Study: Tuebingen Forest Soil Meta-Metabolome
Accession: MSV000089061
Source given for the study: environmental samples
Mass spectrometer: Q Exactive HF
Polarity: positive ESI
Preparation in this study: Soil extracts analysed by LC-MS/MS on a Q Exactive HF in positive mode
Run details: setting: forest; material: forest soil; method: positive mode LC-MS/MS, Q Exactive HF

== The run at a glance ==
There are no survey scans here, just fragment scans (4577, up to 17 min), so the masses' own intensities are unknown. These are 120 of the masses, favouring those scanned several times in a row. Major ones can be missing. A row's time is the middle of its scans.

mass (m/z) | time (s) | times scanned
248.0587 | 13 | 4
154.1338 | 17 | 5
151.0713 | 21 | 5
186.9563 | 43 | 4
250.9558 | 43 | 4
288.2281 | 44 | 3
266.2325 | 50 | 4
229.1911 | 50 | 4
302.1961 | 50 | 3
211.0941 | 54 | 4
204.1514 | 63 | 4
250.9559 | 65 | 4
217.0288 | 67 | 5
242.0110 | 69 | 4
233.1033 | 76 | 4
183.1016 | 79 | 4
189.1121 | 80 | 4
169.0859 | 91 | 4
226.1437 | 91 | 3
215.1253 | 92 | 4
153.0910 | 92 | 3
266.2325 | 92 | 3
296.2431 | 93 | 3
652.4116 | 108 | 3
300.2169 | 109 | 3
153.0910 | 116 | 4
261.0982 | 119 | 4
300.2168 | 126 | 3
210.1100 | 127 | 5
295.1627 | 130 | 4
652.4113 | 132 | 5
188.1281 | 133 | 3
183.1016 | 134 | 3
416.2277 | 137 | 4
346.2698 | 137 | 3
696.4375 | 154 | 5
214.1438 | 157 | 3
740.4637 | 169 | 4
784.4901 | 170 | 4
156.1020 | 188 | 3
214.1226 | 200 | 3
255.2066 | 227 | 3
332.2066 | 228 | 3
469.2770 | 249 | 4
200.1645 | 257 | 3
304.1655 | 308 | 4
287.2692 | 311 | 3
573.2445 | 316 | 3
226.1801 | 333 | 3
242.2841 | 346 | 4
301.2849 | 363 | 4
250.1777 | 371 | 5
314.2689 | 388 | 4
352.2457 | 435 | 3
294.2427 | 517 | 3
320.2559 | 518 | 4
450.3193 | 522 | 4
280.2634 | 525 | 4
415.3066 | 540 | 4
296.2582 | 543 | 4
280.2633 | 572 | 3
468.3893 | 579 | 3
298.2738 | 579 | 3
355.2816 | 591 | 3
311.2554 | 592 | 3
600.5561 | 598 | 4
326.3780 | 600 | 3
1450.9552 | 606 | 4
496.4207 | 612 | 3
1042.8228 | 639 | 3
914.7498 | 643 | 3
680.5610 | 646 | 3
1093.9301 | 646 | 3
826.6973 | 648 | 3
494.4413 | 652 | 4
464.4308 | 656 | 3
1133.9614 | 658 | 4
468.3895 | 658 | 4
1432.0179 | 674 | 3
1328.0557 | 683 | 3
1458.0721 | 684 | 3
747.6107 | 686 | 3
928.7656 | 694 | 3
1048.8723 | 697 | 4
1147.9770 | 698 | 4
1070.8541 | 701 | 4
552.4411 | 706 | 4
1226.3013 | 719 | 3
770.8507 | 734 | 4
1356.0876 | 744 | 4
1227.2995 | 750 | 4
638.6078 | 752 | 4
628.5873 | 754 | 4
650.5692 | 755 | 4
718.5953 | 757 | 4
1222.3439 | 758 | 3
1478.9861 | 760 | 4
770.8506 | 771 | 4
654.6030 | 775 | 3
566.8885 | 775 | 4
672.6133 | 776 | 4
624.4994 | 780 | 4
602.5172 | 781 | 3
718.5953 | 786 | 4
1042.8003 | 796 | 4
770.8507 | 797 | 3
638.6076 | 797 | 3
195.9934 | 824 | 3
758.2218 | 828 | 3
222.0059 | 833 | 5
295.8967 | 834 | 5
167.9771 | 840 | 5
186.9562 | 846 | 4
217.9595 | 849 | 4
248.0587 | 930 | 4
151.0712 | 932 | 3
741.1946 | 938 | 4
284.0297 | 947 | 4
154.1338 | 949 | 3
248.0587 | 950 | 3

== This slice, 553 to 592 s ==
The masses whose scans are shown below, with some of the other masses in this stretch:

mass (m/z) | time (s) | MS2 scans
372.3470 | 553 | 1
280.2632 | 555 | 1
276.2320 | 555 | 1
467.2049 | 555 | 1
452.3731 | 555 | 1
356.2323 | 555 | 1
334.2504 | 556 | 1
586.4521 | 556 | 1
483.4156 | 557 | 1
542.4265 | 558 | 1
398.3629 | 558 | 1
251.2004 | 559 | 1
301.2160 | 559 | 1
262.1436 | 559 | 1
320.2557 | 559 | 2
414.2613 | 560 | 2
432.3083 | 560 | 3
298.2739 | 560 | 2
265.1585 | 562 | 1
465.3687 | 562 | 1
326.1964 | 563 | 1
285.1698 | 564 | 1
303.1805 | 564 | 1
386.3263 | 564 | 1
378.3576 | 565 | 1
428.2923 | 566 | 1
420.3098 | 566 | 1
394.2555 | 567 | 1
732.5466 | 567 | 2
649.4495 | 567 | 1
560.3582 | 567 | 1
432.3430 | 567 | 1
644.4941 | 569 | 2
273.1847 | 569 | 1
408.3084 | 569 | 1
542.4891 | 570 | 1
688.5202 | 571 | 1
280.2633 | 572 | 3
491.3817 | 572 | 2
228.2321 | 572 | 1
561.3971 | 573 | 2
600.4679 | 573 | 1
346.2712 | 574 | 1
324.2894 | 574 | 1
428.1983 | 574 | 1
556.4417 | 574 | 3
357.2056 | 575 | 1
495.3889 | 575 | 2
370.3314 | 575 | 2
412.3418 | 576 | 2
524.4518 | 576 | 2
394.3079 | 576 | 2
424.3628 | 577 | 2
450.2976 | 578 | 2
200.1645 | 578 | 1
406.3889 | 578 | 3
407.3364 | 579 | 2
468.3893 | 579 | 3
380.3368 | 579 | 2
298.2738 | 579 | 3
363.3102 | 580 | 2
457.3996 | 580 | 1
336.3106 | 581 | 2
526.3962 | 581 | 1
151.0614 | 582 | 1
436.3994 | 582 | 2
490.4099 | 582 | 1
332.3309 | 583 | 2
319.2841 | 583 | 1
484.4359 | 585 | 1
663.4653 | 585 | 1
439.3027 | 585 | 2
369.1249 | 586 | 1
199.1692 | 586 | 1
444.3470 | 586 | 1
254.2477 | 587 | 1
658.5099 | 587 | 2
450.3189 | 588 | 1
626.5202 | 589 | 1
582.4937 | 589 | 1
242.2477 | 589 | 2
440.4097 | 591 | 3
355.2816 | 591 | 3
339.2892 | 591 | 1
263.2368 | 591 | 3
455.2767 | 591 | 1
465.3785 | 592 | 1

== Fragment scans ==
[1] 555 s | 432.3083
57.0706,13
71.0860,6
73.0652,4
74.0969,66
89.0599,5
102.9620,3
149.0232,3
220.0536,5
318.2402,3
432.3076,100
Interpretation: Ion formula C24H43NNaO4+; adduct and structure open. This ion alone may not settle the call.
Assigned peaks:
  57.0706 C4H9+
  71.0860 C5H11+
  73.0652 C4H9O+
  74.0969 C4H12N+
  149.0232 C8H5O3+
  432.3076 C24H43NNaO4+ (precursor)

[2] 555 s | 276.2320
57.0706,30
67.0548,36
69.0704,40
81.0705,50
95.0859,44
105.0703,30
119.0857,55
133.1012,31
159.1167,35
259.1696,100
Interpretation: Tentative composition C18H30NO+.
Assigned peaks:
  57.0706 C4H9+
  67.0548 C5H7+
  69.0704 C5H9+
  81.0705 C6H9+
  95.0859 C7H11+
  105.0703 C8H9+
  119.0857 C9H11+
  133.1012 C10H13+
  159.1167 C12H15+

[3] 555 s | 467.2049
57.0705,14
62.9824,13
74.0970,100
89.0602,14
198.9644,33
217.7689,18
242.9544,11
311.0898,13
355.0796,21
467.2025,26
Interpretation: Small ions: 89.0602 C4H9O2+, 74.0970 C4H12N+, 57.0705 C4H9+. No confident formula. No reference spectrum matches.

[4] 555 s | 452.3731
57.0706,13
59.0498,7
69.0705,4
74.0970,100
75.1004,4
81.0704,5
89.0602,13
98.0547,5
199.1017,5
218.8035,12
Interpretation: Tentative composition C27H50NO4+.
Assigned peaks:
  57.0706 C4H9+
  59.0498 C3H7O+
  69.0705 C5H9+
  81.0704 C6H9+

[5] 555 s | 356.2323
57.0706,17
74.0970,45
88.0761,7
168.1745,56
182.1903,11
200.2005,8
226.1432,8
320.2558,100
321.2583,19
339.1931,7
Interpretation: Losses from the precursor: HCl to 320.2558. Small ions: 88.0761 C4H10NO+, 74.0970 C4H12N+. No confident formula. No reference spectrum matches.

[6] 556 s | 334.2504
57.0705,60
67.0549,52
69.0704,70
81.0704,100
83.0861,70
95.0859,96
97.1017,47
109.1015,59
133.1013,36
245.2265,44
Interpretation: Small ions: 133.1013 C10H13+, 109.1015 C8H13+, 97.1017 C7H13+, 95.0859 C7H11+, 83.0861 C6H11+, 81.0704 C6H9+, 69.0704 C5H9+, 67.0549 C5H7+, 57.0705 C4H9+. No confident formula. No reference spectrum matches.

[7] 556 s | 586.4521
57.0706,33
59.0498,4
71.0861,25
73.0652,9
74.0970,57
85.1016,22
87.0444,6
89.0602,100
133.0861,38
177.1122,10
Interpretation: Ion formula C29H64NO10+; adduct and structure open. Class: Organooxygen compounds.
Assigned peaks:
  57.0706 C4H9+
  71.0861 C5H11+
  73.0652 C4H9O+
  85.1016 C6H13+
  87.0444 C4H7O2+
  89.0602 C4H9O2+
  133.0861 C6H13O3+
  177.1122 C8H17O4+

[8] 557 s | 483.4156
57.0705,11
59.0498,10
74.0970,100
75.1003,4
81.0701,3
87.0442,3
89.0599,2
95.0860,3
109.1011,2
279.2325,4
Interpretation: Best formula C28H54N2O4 as [M+H]+; not identified further.
Assigned peaks:
  57.0705 C4H9+
  59.0498 C3H7O+
  74.0970 C4H12N+

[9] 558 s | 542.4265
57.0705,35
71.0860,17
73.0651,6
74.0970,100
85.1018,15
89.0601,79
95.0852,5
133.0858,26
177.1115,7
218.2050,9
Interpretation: Tentative composition C27H60NO9+.
Assigned peaks:
  57.0705 C4H9+
  71.0860 C5H11+
  73.0651 C4H9O+
  85.1018 C6H13+
  89.0601 C4H9O2+
  95.0852 C7H11+
  133.0858 C6H13O3+

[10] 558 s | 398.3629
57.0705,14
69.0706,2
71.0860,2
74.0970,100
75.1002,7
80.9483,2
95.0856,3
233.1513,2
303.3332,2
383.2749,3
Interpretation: Ion C24H48NO3+, likely [M+H]+ of C24H47NO3; structure open.
Assigned peaks:
  57.0705 C4H9+
  74.0970 C4H12N+

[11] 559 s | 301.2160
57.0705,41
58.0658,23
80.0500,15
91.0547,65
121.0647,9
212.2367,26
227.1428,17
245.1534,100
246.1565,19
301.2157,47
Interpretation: Ion C20H29O2+, likely [M+H]+ of C20H28O2; structure open.
Assigned peaks:
  57.0705 C4H9+
  91.0547 C7H7+
  121.0647 C8H9O+
  245.1534 C16H21O2+ (loss of C4H8)
  301.2157 C20H29O2+ (precursor)
Candidates for C20H28O2 [M+H]+, with the chance of each:
  tebufelone, C#CCCCC(=O)c1cc(C(C)(C)C)c(O)c(C(C)(C)C)c1 31%
  C=CC1c2cc(OC)c(OC)c(C)c2C(C=C(C)C)CC1C 4%
  other 65%

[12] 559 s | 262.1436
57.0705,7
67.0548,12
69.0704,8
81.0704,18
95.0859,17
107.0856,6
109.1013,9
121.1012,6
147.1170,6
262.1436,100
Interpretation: Ion formula C15H20NO3+; adduct and structure open.
Assigned peaks:
  57.0705 C4H9+
  67.0548 C5H7+
  69.0704 C5H9+
  81.0704 C6H9+
  95.0859 C7H11+
  107.0856 C8H11+
  109.1013 C8H13+
  121.1012 C9H13+
  147.1170 C11H15+
  262.1436 C15H20NO3+ (precursor)

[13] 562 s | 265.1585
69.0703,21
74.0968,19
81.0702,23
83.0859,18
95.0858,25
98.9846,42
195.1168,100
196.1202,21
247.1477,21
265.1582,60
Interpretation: Tentative composition C19H21O+.
Assigned peaks:
  69.0703 C5H9+
  81.0702 C6H9+
  83.0859 C6H11+
  95.0858 C7H11+
  195.1168 C15H15+ (loss of C4H6O)
  265.1582 C19H21O+ (precursor)

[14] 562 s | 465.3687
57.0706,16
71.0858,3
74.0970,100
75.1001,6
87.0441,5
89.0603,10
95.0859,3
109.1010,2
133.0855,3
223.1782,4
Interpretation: Ion formula C27H49N2O4+; adduct and structure open. This ion alone may not settle the call.
Assigned peaks:
  57.0706 C4H9+
  74.0970 C4H12N+
  87.0441 C4H7O2+

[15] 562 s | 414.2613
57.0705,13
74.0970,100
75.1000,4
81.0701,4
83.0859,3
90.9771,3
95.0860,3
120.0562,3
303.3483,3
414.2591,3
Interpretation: Tentative composition C23H37NNaO4+. This ion alone may not settle the call.
Assigned peaks:
  57.0705 C4H9+
  74.0970 C4H12N+
  414.2591 C23H37NNaO4+ (precursor)

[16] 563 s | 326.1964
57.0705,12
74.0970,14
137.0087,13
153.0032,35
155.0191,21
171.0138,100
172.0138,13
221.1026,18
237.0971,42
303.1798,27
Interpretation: Small ions: 74.0970 C4H12N+, 57.0705 C4H9+. No confident formula. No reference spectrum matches.

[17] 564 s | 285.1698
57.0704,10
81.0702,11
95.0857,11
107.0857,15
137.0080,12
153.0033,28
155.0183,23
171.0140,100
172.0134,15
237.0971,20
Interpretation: Small ions: 107.0857 C8H11+, 95.0857 C7H11+, 81.0702 C6H9+, 57.0704 C4H9+. No confident formula. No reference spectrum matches.

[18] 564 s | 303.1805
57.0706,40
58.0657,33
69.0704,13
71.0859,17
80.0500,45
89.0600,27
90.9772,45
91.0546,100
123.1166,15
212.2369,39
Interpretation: Losses from the precursor: C6H12O6 to 123.1166. Small ions: 91.0546 C7H7+, 89.0600 C4H9O2+, 80.0500 C5H6N+, 71.0859 C5H11+, 69.0704 C5H9+, 58.0657 C3H8N+. No confident formula. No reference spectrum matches.

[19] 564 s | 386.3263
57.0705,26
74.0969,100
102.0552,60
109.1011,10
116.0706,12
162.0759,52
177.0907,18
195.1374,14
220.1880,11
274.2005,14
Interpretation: Ion formula C22H44NO4+; adduct and structure open.
Assigned peaks:
  57.0705 C4H9+
  74.0969 C4H12N+
  102.0552 C4H8NO2+
  109.1011 C8H13+
  116.0706 C5H10NO2+
  162.0759 C6H12NO4+
  177.0907 C11H13O2+

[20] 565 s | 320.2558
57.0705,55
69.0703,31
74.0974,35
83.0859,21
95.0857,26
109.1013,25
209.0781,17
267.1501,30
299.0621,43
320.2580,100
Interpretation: Ion formula C18H35NNaO2+; adduct and structure open. This ion alone may not settle the call.
Assigned peaks:
  57.0705 C4H9+
  69.0703 C5H9+
  74.0974 C4H12N+
  83.0859 C6H11+
  95.0857 C7H11+
  109.1013 C8H13+
  320.2580 C18H35NNaO2+ (precursor)

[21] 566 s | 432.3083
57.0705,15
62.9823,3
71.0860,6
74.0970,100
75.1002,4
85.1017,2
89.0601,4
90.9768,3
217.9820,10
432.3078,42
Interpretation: Tentative composition C24H43NNaO4+. This ion alone may not settle the call.
Assigned peaks:
  57.0705 C4H9+
  71.0860 C5H11+
  74.0970 C4H12N+
  432.3078 C24H43NNaO4+ (precursor)

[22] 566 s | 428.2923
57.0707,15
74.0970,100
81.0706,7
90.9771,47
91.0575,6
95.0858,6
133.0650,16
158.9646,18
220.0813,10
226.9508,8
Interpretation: Small ions: 133.0650 C9H9O+, 95.0858 C7H11+, 81.0706 C6H9+, 74.0970 C4H12N+. No confident formula. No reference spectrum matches.

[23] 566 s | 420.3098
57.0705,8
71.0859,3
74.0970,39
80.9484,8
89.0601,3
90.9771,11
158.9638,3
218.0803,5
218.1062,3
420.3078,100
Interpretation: Small ions: 89.0601 C4H9O2+, 74.0970 C4H12N+, 71.0859 C5H11+, 57.0705 C4H9+. Candidate ion formulas, none certain: C25H42NO4+, score 0.23. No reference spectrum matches.

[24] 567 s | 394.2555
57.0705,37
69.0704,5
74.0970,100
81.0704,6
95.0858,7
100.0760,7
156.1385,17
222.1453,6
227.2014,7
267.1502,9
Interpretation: Small ions: 156.1385 C9H18NO+, 100.0760 C5H10NO+, 95.0858 C7H11+, 81.0704 C6H9+, 74.0970 C4H12N+, 69.0704 C5H9+, 57.0705 C4H9+. No confident formula. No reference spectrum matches.

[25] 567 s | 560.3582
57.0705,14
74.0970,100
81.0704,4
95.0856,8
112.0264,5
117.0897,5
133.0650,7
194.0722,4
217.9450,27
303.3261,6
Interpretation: Small ions: 133.0650 C9H9O+, 95.0856 C7H11+, 74.0970 C4H12N+, 57.0705 C4H9+. No confident formula. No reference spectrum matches.

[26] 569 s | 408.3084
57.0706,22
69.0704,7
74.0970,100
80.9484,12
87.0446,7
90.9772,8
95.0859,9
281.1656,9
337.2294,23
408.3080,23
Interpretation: Ion formula C22H43NNaO4+; adduct and structure open. This ion alone may not settle the call.
Assigned peaks:
  57.0706 C4H9+
  69.0704 C5H9+
  74.0970 C4H12N+
  87.0446 C4H7O2+
  95.0859 C7H11+
  408.3080 C22H43NNaO4+ (precursor)

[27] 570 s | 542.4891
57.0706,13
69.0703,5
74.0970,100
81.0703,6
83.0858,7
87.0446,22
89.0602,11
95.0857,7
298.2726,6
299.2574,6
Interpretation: Small ions: 95.0857 C7H11+, 89.0602 C4H9O2+, 87.0446 C4H7O2+, 83.0858 C6H11+, 81.0703 C6H9+, 74.0970 C4H12N+, 69.0703 C5H9+. Candidate ion formulas, none certain: C31H64N3O4+, score 0.08. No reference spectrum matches.

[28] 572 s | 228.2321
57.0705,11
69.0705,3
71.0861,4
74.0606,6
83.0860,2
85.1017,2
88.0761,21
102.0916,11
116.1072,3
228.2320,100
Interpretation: [M+H]+ of C14H29NO: Tetradecanamide, CCCCCCCCCCCCCC(N)=O, or an isomer much like it.
Assigned peaks:
  57.0705 C4H9+
  69.0705 C5H9+
  71.0861 C5H11+
  74.0606 C3H8NO+
  83.0860 C6H11+
  85.1017 C6H13+
  88.0761 C4H10NO+
  102.0916 C5H12NO+
  116.1072 C6H14NO+
  228.2320 C14H30NO+ (precursor)

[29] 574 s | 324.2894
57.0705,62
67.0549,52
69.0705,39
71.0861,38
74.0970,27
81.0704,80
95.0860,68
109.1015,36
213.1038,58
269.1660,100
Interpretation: Ion formula C20H38NO2+; adduct and structure open.
Assigned peaks:
  57.0705 C4H9+
  67.0549 C5H7+
  69.0705 C5H9+
  71.0861 C5H11+
  81.0704 C6H9+
  95.0860 C7H11+
  109.1015 C8H13+

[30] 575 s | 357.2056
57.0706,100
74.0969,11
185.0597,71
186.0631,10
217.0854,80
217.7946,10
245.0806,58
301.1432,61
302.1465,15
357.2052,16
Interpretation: Ion C22H29O4+, likely [M+H]+ of C22H28O4; structure open.

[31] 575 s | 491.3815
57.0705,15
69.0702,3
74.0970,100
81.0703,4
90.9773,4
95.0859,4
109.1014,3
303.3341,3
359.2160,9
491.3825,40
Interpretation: Small ions: 74.0970 C4H12N+, 57.0705 C4H9+. No confident formula. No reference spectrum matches.

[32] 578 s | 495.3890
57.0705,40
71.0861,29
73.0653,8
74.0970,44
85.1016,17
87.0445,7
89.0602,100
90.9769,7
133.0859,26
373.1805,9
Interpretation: Ion C26H55O8+, likely [M+H]+ of C26H54O8; structure open.
Assigned peaks:
  57.0705 C4H9+
  71.0861 C5H11+
  73.0653 C4H9O+
  85.1016 C6H13+
  87.0445 C4H7O2+
  89.0602 C4H9O2+
  133.0859 C6H13O3+
Candidates for C26H54O8 [M+H]+, with the chance of each:
  Dodecylheptaglycol, CCCCCCCCCCCCOCCOCCOCCOCCOCCOCCOCCO 48%
  other 52%

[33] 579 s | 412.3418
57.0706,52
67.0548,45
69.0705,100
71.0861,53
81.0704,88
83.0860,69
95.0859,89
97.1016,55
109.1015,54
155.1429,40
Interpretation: Ion formula C24H46NO4+; adduct and structure open.
Assigned peaks:
  57.0706 C4H9+
  67.0548 C5H7+
  69.0705 C5H9+
  71.0861 C5H11+
  81.0704 C6H9+
  83.0860 C6H11+
  95.0859 C7H11+
  97.1016 C7H13+
  109.1015 C8H13+
  155.1429 C10H19O+

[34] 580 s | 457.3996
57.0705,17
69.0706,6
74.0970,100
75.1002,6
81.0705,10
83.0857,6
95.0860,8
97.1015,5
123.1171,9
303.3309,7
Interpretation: Tentative composition C26H53N2O4+. This ion alone may not settle the call.
Assigned peaks:
  57.0705 C4H9+
  69.0706 C5H9+
  74.0970 C4H12N+
  81.0705 C6H9+
  83.0857 C6H11+
  95.0860 C7H11+
  97.1015 C7H13+
  123.1171 C9H15+

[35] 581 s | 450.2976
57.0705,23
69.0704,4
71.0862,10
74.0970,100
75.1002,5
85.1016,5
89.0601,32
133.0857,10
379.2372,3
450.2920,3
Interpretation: Ion C24H45KNO4+, likely [M+K]+ of C24H45NO4; structure open. This ion alone may not settle the call.
Assigned peaks:
  57.0705 C4H9+
  71.0862 C5H11+
  74.0970 C4H12N+
  85.1016 C6H13+

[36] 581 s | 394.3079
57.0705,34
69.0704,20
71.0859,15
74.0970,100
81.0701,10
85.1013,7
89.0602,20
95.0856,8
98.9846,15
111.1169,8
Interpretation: Candidate ion formulas, none certain: C20H45NO4P+, score 0.74. Assuming C20H45NO4P+: peaks explained: 111.1169 C8H15+, 98.9846 H4O4P+, 95.0856 C7H11+, 85.1013 C6H13+, 81.0701 C6H9+, 74.0970 C4H12N+, 71.0859 C5H11+, 69.0704 C5H9+, 57.0705 C4H9+. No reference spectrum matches.

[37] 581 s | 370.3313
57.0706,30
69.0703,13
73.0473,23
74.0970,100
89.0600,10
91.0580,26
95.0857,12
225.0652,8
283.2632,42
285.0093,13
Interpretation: Ion formula C22H44NO3+; adduct and structure open.
Assigned peaks:
  57.0706 C4H9+
  69.0703 C5H9+
  74.0970 C4H12N+
  95.0857 C7H11+
  283.2632 C18H35O2+ (loss of C4H9NO)

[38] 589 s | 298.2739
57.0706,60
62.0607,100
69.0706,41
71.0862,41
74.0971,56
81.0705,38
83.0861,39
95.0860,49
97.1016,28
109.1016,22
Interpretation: Lipid: NAE 16:1 (C18H35NO2, [M+H]+). Double-bond position and branching are not determined.
Assigned peaks:
  57.0706 C4H9+
  62.0607 C2H8NO+
  69.0706 C5H9+
  71.0862 C5H11+
  74.0971 C4H12N+
  81.0705 C6H9+
  83.0861 C6H11+
  95.0860 C7H11+
  97.1016 C7H13+
  109.1016 C8H13+

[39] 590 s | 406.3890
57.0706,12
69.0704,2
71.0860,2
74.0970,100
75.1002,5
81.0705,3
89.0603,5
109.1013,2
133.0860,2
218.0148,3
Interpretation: Tentative composition C23H52NO4+.
Assigned peaks:
  57.0706 C4H9+

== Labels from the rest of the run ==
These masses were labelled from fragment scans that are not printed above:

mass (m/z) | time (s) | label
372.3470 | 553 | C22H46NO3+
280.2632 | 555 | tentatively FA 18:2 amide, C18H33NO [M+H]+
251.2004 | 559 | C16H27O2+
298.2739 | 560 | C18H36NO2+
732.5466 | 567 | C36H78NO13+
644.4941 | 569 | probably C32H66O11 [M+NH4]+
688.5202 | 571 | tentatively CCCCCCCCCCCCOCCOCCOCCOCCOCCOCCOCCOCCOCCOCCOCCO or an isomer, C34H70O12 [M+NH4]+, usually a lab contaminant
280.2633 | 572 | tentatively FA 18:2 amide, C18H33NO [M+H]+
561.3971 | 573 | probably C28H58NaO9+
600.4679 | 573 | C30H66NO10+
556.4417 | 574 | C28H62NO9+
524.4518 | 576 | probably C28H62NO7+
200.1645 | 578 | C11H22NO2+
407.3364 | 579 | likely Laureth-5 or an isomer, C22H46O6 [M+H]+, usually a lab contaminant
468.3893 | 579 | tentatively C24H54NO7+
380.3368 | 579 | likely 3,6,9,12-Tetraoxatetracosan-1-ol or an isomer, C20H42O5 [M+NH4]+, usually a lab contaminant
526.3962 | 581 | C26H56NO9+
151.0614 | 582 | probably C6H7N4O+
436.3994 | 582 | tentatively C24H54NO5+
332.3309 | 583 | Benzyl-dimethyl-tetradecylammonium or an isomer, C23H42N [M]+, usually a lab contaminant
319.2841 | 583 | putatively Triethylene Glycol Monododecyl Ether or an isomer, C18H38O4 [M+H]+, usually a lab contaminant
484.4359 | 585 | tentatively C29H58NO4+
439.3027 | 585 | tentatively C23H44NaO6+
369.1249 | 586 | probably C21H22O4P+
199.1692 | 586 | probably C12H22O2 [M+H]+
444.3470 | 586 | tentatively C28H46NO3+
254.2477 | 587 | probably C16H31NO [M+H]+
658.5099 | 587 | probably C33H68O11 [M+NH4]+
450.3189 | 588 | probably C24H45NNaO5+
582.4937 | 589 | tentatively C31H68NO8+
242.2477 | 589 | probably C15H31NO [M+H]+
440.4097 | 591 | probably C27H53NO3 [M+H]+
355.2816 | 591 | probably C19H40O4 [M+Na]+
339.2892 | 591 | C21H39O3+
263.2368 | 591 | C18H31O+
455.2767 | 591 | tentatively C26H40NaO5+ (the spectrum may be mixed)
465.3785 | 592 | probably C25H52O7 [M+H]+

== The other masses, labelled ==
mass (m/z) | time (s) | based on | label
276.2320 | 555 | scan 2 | tentatively C18H30NO+
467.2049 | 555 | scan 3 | not assigned
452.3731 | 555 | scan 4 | tentatively C27H50NO4+
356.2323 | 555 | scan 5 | not assigned
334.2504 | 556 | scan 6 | not assigned
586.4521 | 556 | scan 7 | C29H64NO10+
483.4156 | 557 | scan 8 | probably C28H54N2O4 [M+H]+
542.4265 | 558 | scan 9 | tentatively C27H60NO9+
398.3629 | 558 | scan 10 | probably C24H47NO3 [M+H]+
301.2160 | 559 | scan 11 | probably C20H28O2 [M+H]+
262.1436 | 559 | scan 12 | C15H20NO3+
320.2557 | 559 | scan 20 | probably C18H35NNaO2+
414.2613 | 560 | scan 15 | tentatively C23H37NNaO4+
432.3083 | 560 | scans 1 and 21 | probably C24H43NNaO4+
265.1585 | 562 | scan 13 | tentatively C19H21O+
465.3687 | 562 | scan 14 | probably C27H49N2O4+
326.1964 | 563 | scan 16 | not assigned
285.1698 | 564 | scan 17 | not assigned
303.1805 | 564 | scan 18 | not assigned
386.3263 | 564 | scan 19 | C22H44NO4+
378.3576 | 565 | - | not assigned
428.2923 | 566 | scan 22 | not assigned
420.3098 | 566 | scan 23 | not assigned
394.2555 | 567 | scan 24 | not assigned
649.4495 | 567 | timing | probably [M+Na]+ of the molecule that gives 644.4941 (C32H66O11)
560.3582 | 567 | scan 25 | not assigned
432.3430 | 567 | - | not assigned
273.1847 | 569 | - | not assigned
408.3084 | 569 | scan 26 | probably C22H43NNaO4+
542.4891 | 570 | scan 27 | not assigned
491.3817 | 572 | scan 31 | not assigned
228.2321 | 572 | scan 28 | Tetradecanamide or an isomer, C14H29NO [M+H]+, usually a lab contaminant
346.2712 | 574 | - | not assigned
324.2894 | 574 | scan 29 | C20H38NO2+
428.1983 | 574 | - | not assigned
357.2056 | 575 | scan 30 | probably C22H28O4 [M+H]+
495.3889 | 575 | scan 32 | probably C26H54O8 [M+H]+
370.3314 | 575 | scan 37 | C22H44NO3+
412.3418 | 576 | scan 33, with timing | probably [M+H]+ of the molecule that gives 450.2976 (C24H45NO4)
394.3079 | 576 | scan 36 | not assigned
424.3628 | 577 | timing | probably [M+NH4]+ of the molecule that gives 407.3364 (likely Laureth-5 or an isomer), usually a lab contaminant
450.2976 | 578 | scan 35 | probably C24H45NO4 [M+K]+
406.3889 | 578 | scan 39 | tentatively C23H52NO4+
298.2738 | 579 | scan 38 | NAE 16:1, C18H35NO2 [M+H]+
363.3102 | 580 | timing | probably [M+H]+ of the molecule that gives 380.3368 (likely 3,6,9,12-Tetraoxatetracosan-1-ol or an isomer), usually a lab contaminant
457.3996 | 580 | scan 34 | tentatively C26H53N2O4+
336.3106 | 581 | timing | probably [M+NH4]+ of the molecule that gives 319.2841 (putatively Triethylene Glycol Monododecyl Ether or an isomer), usually a lab contaminant
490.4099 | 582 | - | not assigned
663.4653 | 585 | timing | probably [M+Na]+ of the molecule that gives 658.5099 (C33H68O11)
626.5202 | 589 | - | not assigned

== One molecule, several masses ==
- At 569 s, 2 masses probably come from one molecule, C32H66O11: 644.4941 [M+NH4]+ and 649.4495 [M+Na]+.
- At 578 s, 2 masses probably come from one molecule, C24H45NO4: 450.2976 [M+K]+ and 412.3418 [M+H]+.
- At 579 s, 2 masses probably come from one molecule, likely Laureth-5 or an isomer (C22H46O6), usually a lab contaminant: 407.3364 [M+H]+ and 424.3628 [M+NH4]+.
- At 579 s, 2 masses probably come from one molecule, likely 3,6,9,12-Tetraoxatetracosan-1-ol or an isomer (C20H42O5), usually a lab contaminant: 380.3368 [M+NH4]+ and 363.3102 [M+H]+.
- At 583 s, 2 masses probably come from one molecule, putatively Triethylene Glycol Monododecyl Ether or an isomer (C18H38O4), usually a lab contaminant: 319.2841 [M+H]+ and 336.3106 [M+NH4]+.
- At 587 s, 2 masses probably come from one molecule, C33H68O11: 658.5099 [M+NH4]+ and 663.4653 [M+Na]+.